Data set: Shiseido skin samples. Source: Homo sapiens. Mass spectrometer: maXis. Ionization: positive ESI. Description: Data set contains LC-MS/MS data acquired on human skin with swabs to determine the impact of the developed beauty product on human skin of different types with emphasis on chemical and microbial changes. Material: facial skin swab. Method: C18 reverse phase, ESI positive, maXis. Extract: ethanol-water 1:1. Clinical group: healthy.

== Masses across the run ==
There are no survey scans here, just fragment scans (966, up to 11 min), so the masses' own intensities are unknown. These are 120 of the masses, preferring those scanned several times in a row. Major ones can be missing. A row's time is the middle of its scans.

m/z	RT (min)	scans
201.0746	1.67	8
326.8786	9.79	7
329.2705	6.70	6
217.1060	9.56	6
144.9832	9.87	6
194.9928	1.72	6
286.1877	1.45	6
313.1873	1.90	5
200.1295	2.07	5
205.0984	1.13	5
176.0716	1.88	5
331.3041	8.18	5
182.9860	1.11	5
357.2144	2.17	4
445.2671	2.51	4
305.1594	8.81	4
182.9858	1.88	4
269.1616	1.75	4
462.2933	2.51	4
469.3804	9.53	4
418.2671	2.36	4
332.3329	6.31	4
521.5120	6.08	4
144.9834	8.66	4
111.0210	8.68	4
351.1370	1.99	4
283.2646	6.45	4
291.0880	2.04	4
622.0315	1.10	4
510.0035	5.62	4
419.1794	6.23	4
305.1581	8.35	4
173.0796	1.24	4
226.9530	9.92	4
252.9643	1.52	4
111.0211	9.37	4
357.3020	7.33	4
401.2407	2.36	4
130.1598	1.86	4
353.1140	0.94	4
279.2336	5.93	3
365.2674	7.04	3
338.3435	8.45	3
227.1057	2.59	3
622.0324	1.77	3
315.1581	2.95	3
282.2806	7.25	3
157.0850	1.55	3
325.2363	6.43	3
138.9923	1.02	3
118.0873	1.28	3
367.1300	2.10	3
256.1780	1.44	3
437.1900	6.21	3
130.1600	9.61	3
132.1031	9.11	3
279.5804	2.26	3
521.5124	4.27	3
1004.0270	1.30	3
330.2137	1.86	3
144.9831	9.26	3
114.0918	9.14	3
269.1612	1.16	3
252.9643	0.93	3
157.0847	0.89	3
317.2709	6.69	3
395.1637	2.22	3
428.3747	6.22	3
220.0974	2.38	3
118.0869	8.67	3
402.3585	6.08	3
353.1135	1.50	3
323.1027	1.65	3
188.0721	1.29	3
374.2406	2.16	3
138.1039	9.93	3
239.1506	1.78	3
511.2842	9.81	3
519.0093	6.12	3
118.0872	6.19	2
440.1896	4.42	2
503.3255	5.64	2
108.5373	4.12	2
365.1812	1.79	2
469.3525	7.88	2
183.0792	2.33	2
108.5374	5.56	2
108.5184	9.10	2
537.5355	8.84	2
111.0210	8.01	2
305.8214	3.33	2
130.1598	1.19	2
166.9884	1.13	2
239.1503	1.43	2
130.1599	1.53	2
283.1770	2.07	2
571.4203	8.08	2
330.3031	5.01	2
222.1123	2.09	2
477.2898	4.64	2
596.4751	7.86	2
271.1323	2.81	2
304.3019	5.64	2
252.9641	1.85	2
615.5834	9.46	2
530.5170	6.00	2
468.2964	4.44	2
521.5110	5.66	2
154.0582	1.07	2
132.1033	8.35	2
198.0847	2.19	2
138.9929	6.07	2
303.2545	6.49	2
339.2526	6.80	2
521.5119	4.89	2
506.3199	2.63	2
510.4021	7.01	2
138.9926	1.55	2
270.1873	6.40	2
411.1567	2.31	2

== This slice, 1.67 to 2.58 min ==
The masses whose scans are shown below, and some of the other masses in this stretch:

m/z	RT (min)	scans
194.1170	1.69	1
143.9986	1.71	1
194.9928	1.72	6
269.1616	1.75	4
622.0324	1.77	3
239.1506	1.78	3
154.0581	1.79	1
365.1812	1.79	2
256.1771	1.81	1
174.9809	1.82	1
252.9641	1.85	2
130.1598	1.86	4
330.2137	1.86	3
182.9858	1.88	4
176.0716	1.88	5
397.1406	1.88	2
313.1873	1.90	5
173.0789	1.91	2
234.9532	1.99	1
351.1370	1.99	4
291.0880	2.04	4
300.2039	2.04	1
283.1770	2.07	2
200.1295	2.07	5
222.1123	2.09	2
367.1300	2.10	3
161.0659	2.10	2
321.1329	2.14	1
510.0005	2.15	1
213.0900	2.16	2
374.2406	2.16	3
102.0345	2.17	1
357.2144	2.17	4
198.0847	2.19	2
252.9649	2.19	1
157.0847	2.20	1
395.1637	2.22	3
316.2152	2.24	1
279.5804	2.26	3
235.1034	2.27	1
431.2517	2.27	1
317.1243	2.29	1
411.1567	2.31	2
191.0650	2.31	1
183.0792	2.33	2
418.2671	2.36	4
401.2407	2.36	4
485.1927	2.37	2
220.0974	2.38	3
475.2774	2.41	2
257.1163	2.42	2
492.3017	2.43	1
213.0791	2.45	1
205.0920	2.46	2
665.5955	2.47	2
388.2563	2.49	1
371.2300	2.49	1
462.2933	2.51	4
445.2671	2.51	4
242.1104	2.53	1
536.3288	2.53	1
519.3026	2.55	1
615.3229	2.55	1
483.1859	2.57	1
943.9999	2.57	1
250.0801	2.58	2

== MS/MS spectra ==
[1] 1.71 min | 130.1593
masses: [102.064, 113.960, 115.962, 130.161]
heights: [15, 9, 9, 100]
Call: Tentative composition C8H20N+.

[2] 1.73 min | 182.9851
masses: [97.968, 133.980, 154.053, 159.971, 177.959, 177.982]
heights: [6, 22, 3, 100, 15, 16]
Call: Likely inorganic or metal-containing ion. A better scan would help confirm this. (p = 0.77)

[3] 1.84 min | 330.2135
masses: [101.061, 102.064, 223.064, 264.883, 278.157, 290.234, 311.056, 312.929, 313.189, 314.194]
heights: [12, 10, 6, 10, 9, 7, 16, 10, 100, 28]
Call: Tentative composition C13H32NO8+. This ion alone may not settle the call. (p = 0.90).
Assigned peaks:
  m/z 313.189 C13H29O8+ (loss of NH3)
  m/z 278.157 C12H24NO6+
  m/z 101.061 C5H9O2+

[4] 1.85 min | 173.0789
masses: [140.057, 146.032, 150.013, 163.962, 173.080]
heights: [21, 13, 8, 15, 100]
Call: Tentative composition C6H14NaO4+. This ion alone may not settle the call.

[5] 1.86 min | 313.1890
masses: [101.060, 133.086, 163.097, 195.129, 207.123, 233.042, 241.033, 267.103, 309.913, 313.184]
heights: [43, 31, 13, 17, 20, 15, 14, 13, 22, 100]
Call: The ion is C13H29O8+. A better scan would help confirm this.

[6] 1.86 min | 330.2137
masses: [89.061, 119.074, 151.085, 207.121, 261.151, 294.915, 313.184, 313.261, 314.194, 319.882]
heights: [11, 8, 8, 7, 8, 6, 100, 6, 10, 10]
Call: Tentative composition C13H32NO8+. This ion alone may not settle the call. (p = 0.88).
Assigned peaks:
  m/z 313.184 C13H29O8+ (loss of NH3)
  m/z 89.061 C4H9O2+

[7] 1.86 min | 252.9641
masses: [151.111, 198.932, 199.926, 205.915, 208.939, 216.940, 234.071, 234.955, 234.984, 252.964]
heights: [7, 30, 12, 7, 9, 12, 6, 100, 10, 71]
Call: Likely inorganic or metal-containing ion. (p = 0.80)

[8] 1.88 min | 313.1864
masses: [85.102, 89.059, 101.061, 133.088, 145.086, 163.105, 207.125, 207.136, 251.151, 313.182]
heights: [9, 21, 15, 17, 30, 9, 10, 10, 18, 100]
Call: Ion C13H29O8+, likely [M+H]+ of C13H28O8; structure open. (p = 0.92). Class: Glycerolipids. A better scan would help confirm this.
Assigned peaks:
  m/z 251.151 C11H23O6+ (loss of C2H6O2)
  m/z 207.125 C9H19O5+
  m/z 145.086 C7H13O3+
  m/z 101.061 C5H9O2+
  m/z 89.059 C4H9O2+
  m/z 85.102 C6H13+
Possible structures for C13H28O8 [M+H]+ (probability):
  OCCOCCOCCOCC(O)COCCOCCO (in silico) 0.09
  pentaerythritol ethoxylate (3/4 EO/OH), OCCOCC(COCCO)(COCCO)COCCO 0.05
  OCCOCCOCCOCCOCC(O)COCCO (in silico) 0.03
  something else 0.83

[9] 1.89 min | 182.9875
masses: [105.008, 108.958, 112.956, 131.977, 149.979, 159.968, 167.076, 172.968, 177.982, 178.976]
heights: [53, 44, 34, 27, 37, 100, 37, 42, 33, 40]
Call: Likely inorganic or metal-containing ion. A better scan would help confirm this. (p = 0.71)

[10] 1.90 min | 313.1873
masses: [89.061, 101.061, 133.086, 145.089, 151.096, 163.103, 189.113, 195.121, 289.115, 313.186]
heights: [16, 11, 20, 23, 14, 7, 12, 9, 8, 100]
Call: The ion is C13H29O8+. A better scan would help confirm this.

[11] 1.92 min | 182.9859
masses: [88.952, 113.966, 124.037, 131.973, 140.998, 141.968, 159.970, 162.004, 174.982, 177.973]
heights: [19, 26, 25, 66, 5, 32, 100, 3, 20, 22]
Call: Likely inorganic or metal-containing ion. A better scan would help confirm this. (p = 0.78)

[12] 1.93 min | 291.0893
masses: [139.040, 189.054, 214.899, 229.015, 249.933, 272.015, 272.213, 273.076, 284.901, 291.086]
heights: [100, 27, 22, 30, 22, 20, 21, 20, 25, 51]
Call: The ion is C15H15O6+. A better scan would help confirm this.

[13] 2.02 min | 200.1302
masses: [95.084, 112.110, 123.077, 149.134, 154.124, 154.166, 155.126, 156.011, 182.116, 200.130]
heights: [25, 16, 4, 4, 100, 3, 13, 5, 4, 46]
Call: Ion C10H18NO3+, likely [M+H]+ of C10H17NO3; structure open. A better scan would help confirm this. (p = 0.77).
Assigned peaks:
  m/z 200.130 C10H18NO3+ (precursor)
  m/z 154.124 C9H16NO+ (loss of CH2O2)
  m/z 95.084 C7H11+
Possible structures for C10H17NO3 [M+H]+ (probability):
  1-acetamido-4-methylcyclohexane-1-carboxylic acid, CC(=O)NC1(C(=O)O)CCC(C)CC1 0.13
  something else 0.87

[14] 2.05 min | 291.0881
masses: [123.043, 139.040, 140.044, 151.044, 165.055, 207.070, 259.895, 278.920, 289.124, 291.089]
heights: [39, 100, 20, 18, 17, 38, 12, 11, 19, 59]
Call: Ion C15H15O6+, likely [M+H]+ of C15H14O6; structure open. (p = 0.83). Class: Flavonoids.
Assigned peaks:
  m/z 291.089 C15H15O6+ (precursor)
  m/z 165.055 C9H9O3+
  m/z 139.040 C7H7O3+
  m/z 123.043 C7H7O2+
Possible structures for C15H14O6 [M+H]+ (probability):
  epicatechin, Oc1cc(O)c2c(c1)OC(c1ccc(O)c(O)c1)C(O)C2 0.23
  Oc1cc(O)c2c(c1)OC(c1cc(O)c(O)c(O)c1)CC2 0.06
  O=C(O)C=CC1=CCOC2Cc3c(O)cc(O)cc3OC12 0.04
  something else 0.67

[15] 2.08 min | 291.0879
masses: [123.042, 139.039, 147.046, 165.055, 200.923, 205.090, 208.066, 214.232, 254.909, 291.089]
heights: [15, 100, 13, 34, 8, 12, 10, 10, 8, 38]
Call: Ion C15H15O6+, likely [M+H]+ of C15H14O6; structure open. (p = 0.85). Class: Flavonoids.
Assigned peaks:
  m/z 291.089 C15H15O6+ (precursor)
  m/z 165.055 C9H9O3+
  m/z 139.039 C7H7O3+
  m/z 123.042 C7H7O2+
Possible structures for C15H14O6 [M+H]+ (probability):
  epicatechin, Oc1cc(O)c2c(c1)OC(c1ccc(O)c(O)c1)C(O)C2 0.33
  Oc1cc(O)c2c(c1)OC(c1cc(O)c(O)c(O)c1)CC2 0.08
  something else 0.59

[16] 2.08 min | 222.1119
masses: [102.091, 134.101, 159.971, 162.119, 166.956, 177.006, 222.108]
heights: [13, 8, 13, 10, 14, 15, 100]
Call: Elutes with scan 13, and the two masses fit one molecule, C10H17NO3, as [M+H]+ there and [M+Na]+ here. That would make the ion C10H17NNaO3+.

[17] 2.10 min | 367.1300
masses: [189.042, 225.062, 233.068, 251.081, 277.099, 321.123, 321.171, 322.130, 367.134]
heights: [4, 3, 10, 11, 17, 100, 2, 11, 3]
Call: Candidate ion formulas, none certain: C20H19N2O5+ 0.81. If right, neutral C20H18N2O5, [M+H]+. If C20H19N2O5+: fragments: 321.123 C19H17N2O3+, 277.099 C17H13N2O2+, 251.081 C15H11N2O2+. Neutral losses: CH2O2 to 321.123.

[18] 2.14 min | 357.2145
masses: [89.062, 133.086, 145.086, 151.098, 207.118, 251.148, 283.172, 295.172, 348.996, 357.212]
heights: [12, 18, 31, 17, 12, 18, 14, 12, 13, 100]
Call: Tentative composition C15H33O9+. A better scan would help confirm this.

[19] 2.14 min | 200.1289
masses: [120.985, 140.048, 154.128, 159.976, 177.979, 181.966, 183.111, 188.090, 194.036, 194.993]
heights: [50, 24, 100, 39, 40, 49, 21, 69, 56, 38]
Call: The ion is C10H18NO3+. A better scan would help confirm this. Some main peaks are unassigned, so the spectrum may be mixed.

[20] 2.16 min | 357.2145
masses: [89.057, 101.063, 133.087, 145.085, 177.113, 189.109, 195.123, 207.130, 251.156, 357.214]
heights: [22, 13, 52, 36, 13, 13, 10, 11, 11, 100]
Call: Tentative composition C15H33O9+. (p = 0.67).
Assigned peaks:
  m/z 357.214 C15H33O9+ (precursor)
  m/z 195.123 C8H19O5+
  m/z 177.113 C8H17O4+
  m/z 145.085 C7H13O3+
  m/z 133.087 C6H13O3+
Possible structures for C15H32O9 [M+H]+ (probability):
  1,3-bis[2-[2-(2-hydroxyethoxy)ethoxy]ethoxy]propan-2-ol, OCCOCCOCCOCC(O)COCCOCCOCCO 0.08
  OCCOCCOCC(COCCOCCO)OCCOCCO 0.08
  OCCOCCOCCOCCOCCOCCOCC(O)CO 0.04
  OCCOCCOCC(COCCO)(COCCO)COCCO 0.04
  something else 0.76

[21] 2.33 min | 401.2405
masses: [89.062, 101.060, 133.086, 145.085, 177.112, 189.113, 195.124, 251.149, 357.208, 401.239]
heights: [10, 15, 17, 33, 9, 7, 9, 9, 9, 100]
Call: Ion C17H37O10+, likely [M+H]+ of C17H36O10; structure open. A better scan would help confirm this. (p = 0.91).
Assigned peaks:
  m/z 401.239 C17H37O10+ (precursor)
  m/z 251.149 C11H23O6+
  m/z 195.124 C8H19O5+
  m/z 189.113 C9H17O4+
  m/z 177.112 C8H17O4+
  m/z 145.085 C7H13O3+
  m/z 133.086 C6H13O3+
  m/z 101.060 C5H9O2+

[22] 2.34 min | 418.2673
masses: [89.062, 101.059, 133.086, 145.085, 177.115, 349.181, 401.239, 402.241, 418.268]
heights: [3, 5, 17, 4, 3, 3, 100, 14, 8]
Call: Elutes with scan 21, and the two masses fit one molecule, C17H36O10, as [M+H]+ there and [M+NH4]+ here. The ion is then C17H40NO10+.
Assigned peaks:
  m/z 418.268 C17H40NO10+ (precursor)
  m/z 401.239 C17H37O10+ (loss of NH3)
  m/z 145.085 C7H13O3+
  m/z 133.086 C6H13O3+
  m/z 101.059 C5H9O2+
Possible structures for C17H36O10 [M+NH4]+ (probability):
  OCCOCCOCCOCCOCC(O)COCCOCCOCCO (in silico) 0.06
  OCCOCCOCCOCCOCCOCC(O)COCCOCCO (in silico) 0.05
  something else 0.89

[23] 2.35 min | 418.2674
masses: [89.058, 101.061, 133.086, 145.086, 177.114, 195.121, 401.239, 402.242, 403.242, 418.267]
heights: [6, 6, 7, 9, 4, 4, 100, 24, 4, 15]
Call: Elutes with scan 21, and together they fit one molecule, C17H36O10, as [M+H]+ there and [M+NH4]+ here. That would make the ion C17H40NO10+.
Assigned peaks:
  m/z 418.267 C17H40NO10+ (precursor)
  m/z 401.239 C17H37O10+ (loss of NH3)
  m/z 145.086 C7H13O3+
  m/z 133.086 C6H13O3+
  m/z 101.061 C5H9O2+
  m/z 89.058 C4H9O2+
Possible structures for C17H36O10 [M+NH4]+ (probability):
  OCCOCCOCCOCCOCC(O)COCCOCCOCCO (in silico) 0.06
  OCCOCCOCCOCCOCCOCC(O)COCCOCCO (in silico) 0.05
  something else 0.89

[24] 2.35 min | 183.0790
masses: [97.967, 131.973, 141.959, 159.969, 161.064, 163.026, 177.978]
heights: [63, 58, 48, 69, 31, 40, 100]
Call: Likely inorganic or metal-containing ion. A better scan would help confirm this. (p = 0.78)

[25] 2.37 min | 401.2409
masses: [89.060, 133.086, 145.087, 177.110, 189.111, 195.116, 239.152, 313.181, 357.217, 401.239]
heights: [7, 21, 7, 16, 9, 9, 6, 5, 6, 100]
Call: Tentative composition C17H37O10+. (p = 0.58).
Assigned peaks:
  m/z 401.239 C17H37O10+ (precursor)
  m/z 239.152 C10H23O6+
  m/z 195.116 C15H15+
  m/z 189.111 C9H17O4+
  m/z 177.110 C8H17O4+
  m/z 145.087 C7H13O3+
  m/z 133.086 C6H13O3+
  m/z 89.060 C4H9O2+
Possible structures for C17H36O10 [M+H]+ (probability):
  OCCOCCOCCOCC(CO)(COCCO)COCCOCCO 0.22
  OCCOCCOCC(COCCO)(COCCO)COCCOCCO 0.18
  COC(O)COCCOCCOCCOCCOCCOCCOCCO 0.10
  something else 0.50

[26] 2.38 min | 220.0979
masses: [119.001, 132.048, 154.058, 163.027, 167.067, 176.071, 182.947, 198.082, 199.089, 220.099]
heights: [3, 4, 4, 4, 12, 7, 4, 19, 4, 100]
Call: Tentative composition C12H14NO3+. A better scan would help confirm this.

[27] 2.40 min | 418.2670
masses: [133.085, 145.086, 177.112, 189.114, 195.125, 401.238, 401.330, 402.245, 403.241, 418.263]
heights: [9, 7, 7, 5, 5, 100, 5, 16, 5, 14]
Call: Appears at about the same time as scan 21, and together they fit one molecule, C17H36O10, as [M+H]+ there and [M+NH4]+ here. That would make the ion C17H40NO10+.
Assigned peaks:
  m/z 418.263 C17H40NO10+ (precursor)
  m/z 401.238 C17H37O10+ (loss of NH3)
  m/z 189.114 C9H17O4+
  m/z 177.112 C8H17O4+
  m/z 145.086 C7H13O3+
  m/z 133.085 C6H13O3+
Possible structures for C17H36O10 [M+NH4]+ (probability):
  OCCOCCOCCOCCOCC(O)COCCOCCOCCO (in silico) 0.06
  OCCOCCOCCOCCOCCOCC(O)COCCOCCO (in silico) 0.05
  something else 0.89

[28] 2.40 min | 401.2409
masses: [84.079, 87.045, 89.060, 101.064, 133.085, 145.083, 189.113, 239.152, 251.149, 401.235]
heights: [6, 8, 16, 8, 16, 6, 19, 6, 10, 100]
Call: Tentative composition C17H37O10+.

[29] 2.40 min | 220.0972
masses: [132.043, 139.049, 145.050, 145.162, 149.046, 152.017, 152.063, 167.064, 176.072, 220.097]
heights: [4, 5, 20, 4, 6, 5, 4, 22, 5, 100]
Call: Tentative composition C12H14NO3+. A better scan would help confirm this.

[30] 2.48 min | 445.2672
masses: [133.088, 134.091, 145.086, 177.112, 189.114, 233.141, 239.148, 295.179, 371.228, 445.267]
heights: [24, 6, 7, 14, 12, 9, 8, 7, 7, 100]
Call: Tentative composition C19H41O11+. A better scan would help confirm this. (p = 0.77).
Assigned peaks:
  m/z 445.267 C19H41O11+ (precursor)
  m/z 371.228 C16H35O9+ (loss of C3H6O2)
  m/z 295.179 C13H27O7+
  m/z 239.148 C10H23O6+
  m/z 233.141 C11H21O5+
  m/z 189.114 C9H17O4+
  m/z 177.112 C8H17O4+
  m/z 145.086 C7H13O3+
  m/z 133.088 C6H13O3+
Possible structures for C19H40O11 [M+H]+ (probability):
  OCCOCCOCCOCCOCCOCCOCCOCCOCCOCO 0.28
  COC(O)COCCOCCOCCOCCOCCOCCOCCOCCO 0.05
  OCCOCCOCCOCC(COCCOCCOCCO)OCCOCCO 0.04
  something else 0.63

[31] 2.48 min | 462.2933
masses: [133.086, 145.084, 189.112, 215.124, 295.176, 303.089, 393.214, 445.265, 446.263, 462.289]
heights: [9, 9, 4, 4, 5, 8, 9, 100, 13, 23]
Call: Ion C19H44NO11+, likely [M+NH4]+ of C19H40O11; structure open. (p = 0.83). Class: Glycerolipids.
Assigned peaks:
  m/z 462.289 C19H44NO11+ (precursor)
  m/z 446.263 C18H40NO11+ (loss of CH4)
  m/z 445.265 C19H41O11+ (loss of NH3)
  m/z 145.084 C7H13O3+
  m/z 133.086 C6H13O3+
Possible structures for C19H40O11 [M+NH4]+ (probability):
  OCCOCCOCCOCCOCCOCC(O)COCCOCCOCCO (in silico) 0.09
  OCCOCCOCCOCCOCC(O)COCCOCCOCCOCCO (in silico) 0.07
  something else 0.84

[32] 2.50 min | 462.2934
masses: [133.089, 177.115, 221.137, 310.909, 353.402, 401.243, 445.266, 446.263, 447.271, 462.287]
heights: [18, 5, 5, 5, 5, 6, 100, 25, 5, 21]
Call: Tentative composition C19H44NO11+. (p = 0.87). Class: Glycerolipids.
Assigned peaks:
  m/z 462.287 C19H44NO11+ (precursor)
  m/z 446.263 C18H40NO11+ (loss of CH4)
  m/z 445.266 C19H41O11+ (loss of NH3)
  m/z 401.243 C17H37O10+ (loss of C2H7NO)
  m/z 221.137 C10H21O5+

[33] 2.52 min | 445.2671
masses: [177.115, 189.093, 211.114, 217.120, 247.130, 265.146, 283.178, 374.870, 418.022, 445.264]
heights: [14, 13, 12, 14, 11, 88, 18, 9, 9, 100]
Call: Appears at about the same time as scan 31, and the two masses fit one molecule, C19H40O11, as [M+NH4]+ there and [M+H]+ here. So this ion is probably C19H41O11+.

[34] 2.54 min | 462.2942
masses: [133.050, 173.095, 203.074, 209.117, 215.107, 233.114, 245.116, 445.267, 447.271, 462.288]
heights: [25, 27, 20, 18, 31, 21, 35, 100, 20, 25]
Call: Ion C19H44NO11+, likely [M+NH4]+ of C19H40O11; structure open. (p = 0.90). Class: Glycerolipids. A better scan would help confirm this.
Assigned peaks:
  m/z 462.288 C19H44NO11+ (precursor)
  m/z 445.267 C19H41O11+ (loss of NH3)
  m/z 245.116 C15H17O3+
  m/z 215.107 C14H15O2+
  m/z 209.117 C12H17O3+
  m/z 173.095 C12H13O+
  m/z 133.050 C5H9O4+

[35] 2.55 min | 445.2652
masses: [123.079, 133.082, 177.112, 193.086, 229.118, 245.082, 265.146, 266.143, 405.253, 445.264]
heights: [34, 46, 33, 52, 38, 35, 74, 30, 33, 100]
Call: Elutes with scan 31, and together they fit one molecule, C19H40O11, as [M+NH4]+ there and [M+H]+ here. So this ion is probably C19H41O11+.

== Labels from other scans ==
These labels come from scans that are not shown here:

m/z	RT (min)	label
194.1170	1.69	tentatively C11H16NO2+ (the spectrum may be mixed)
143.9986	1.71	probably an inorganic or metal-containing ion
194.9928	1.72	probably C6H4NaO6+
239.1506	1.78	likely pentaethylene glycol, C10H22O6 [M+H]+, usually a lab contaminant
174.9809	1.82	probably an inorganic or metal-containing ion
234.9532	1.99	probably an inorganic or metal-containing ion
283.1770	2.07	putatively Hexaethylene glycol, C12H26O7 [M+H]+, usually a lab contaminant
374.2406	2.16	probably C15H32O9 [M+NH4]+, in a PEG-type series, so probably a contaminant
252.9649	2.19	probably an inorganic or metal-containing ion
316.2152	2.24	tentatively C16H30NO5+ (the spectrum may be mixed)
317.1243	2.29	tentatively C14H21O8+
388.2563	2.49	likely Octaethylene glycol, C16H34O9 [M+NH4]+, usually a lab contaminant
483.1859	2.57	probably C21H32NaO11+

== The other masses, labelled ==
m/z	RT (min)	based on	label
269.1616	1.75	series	probably an ethoxylated polymer, one of a series 44.026 Da apart in neutral mass
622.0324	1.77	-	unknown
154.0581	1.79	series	probably an ethoxylated polymer, one of a series 44.026 Da apart in neutral mass
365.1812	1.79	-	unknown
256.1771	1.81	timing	probably [M+NH4]+ of the molecule that gives 239.1506 (likely pentaethylene glycol), usually a lab contaminant
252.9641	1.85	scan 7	probably an inorganic or metal-containing ion
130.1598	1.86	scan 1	tentatively C8H20N+
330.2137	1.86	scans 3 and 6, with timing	probably [M+NH4]+ of the molecule that gives 313.1873 (C13H28O8), in a PEG-type series, so probably a contaminant
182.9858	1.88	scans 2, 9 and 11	probably an inorganic or metal-containing ion
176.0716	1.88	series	probably an ethoxylated polymer, one of a series 44.026 Da apart in neutral mass
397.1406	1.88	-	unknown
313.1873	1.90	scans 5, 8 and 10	probably C13H28O8 [M+H]+, in a PEG-type series, so probably a contaminant
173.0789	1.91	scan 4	tentatively C6H14NaO4+
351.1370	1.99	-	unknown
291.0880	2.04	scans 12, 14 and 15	probably C15H14O6 [M+H]+
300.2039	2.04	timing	probably [M+NH4]+ of the molecule that gives 283.1770 (putatively Hexaethylene glycol), usually a lab contaminant
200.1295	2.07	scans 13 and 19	probably C10H17NO3 [M+H]+
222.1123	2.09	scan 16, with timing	probably [M+Na]+ of the molecule that gives 200.1295 (C10H17NO3)
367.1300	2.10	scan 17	unknown
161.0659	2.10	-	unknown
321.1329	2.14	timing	probably [M+K]+ of the molecule that gives 283.1770 (putatively Hexaethylene glycol), usually a lab contaminant
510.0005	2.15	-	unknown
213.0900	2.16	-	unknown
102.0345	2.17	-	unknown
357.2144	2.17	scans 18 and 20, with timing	probably [M+H]+ of the molecule that gives 374.2406 (C15H32O9), in a PEG-type series, so probably a contaminant
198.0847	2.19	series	probably an ethoxylated polymer, one of a series 44.026 Da apart in neutral mass
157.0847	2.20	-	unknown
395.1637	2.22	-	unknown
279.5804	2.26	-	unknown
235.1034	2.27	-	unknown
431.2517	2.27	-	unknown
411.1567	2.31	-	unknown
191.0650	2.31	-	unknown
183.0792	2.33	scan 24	probably an inorganic or metal-containing ion
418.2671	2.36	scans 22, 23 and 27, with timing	probably [M+NH4]+ of the molecule that gives 401.2407 (C17H36O10), in a PEG-type series, so probably a contaminant
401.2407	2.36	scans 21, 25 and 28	probably C17H36O10 [M+H]+, in a PEG-type series, so probably a contaminant
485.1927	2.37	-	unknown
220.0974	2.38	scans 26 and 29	tentatively C12H14NO3+, in a PEG-type series, so probably a contaminant
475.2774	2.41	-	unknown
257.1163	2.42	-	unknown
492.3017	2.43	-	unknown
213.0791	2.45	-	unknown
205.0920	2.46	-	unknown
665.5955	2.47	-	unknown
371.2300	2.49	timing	probably [M+H]+ of the molecule that gives 388.2563 (likely Octaethylene glycol), usually a lab contaminant
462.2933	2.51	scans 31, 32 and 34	probably C19H40O11 [M+NH4]+, in a PEG-type series, so probably a contaminant
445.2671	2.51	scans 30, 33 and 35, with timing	probably [M+H]+ of the molecule that gives 462.2933 (C19H40O11), in a PEG-type series, so probably a contaminant
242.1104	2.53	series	probably an ethoxylated polymer, one of a series 44.026 Da apart in neutral mass
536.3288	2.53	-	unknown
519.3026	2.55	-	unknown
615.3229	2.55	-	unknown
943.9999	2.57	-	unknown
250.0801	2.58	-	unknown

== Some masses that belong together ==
- At 1.78 min, 2 masses probably come from one molecule, likely pentaethylene glycol (C10H22O6), usually a lab contaminant: 239.1506 [M+H]+ and 256.1771 [M+NH4]+.
- At 1.90 min, 2 masses probably come from one molecule, C13H28O8, in a PEG-type series, so probably a contaminant: 313.1873 [M+H]+ and 330.2137 [M+NH4]+.
- At 2.07 min, 3 masses probably come from one molecule, putatively Hexaethylene glycol (C12H26O7), usually a lab contaminant: 283.1770 [M+H]+, 300.2039 [M+NH4]+ and 321.1329 [M+K]+.
- At 2.07 min, 2 masses probably come from one molecule, C10H17NO3: 200.1295 [M+H]+ and 222.1123 [M+Na]+.
- At 2.16 min, 2 masses probably come from one molecule, C15H32O9, in a PEG-type series, so probably a contaminant: 374.2406 [M+NH4]+ and 357.2144 [M+H]+.
- At 2.36 min, 2 masses probably come from one molecule, C17H36O10, in a PEG-type series, so probably a contaminant: 401.2407 [M+H]+ and 418.2671 [M+NH4]+.
- At 2.49 min, 2 masses probably come from one molecule, likely Octaethylene glycol (C16H34O9), usually a lab contaminant: 388.2563 [M+NH4]+ and 371.2300 [M+H]+.
- At 2.51 min, 2 masses probably come from one molecule, C19H40O11, in a PEG-type series, so probably a contaminant: 462.2933 [M+NH4]+ and 445.2671 [M+H]+.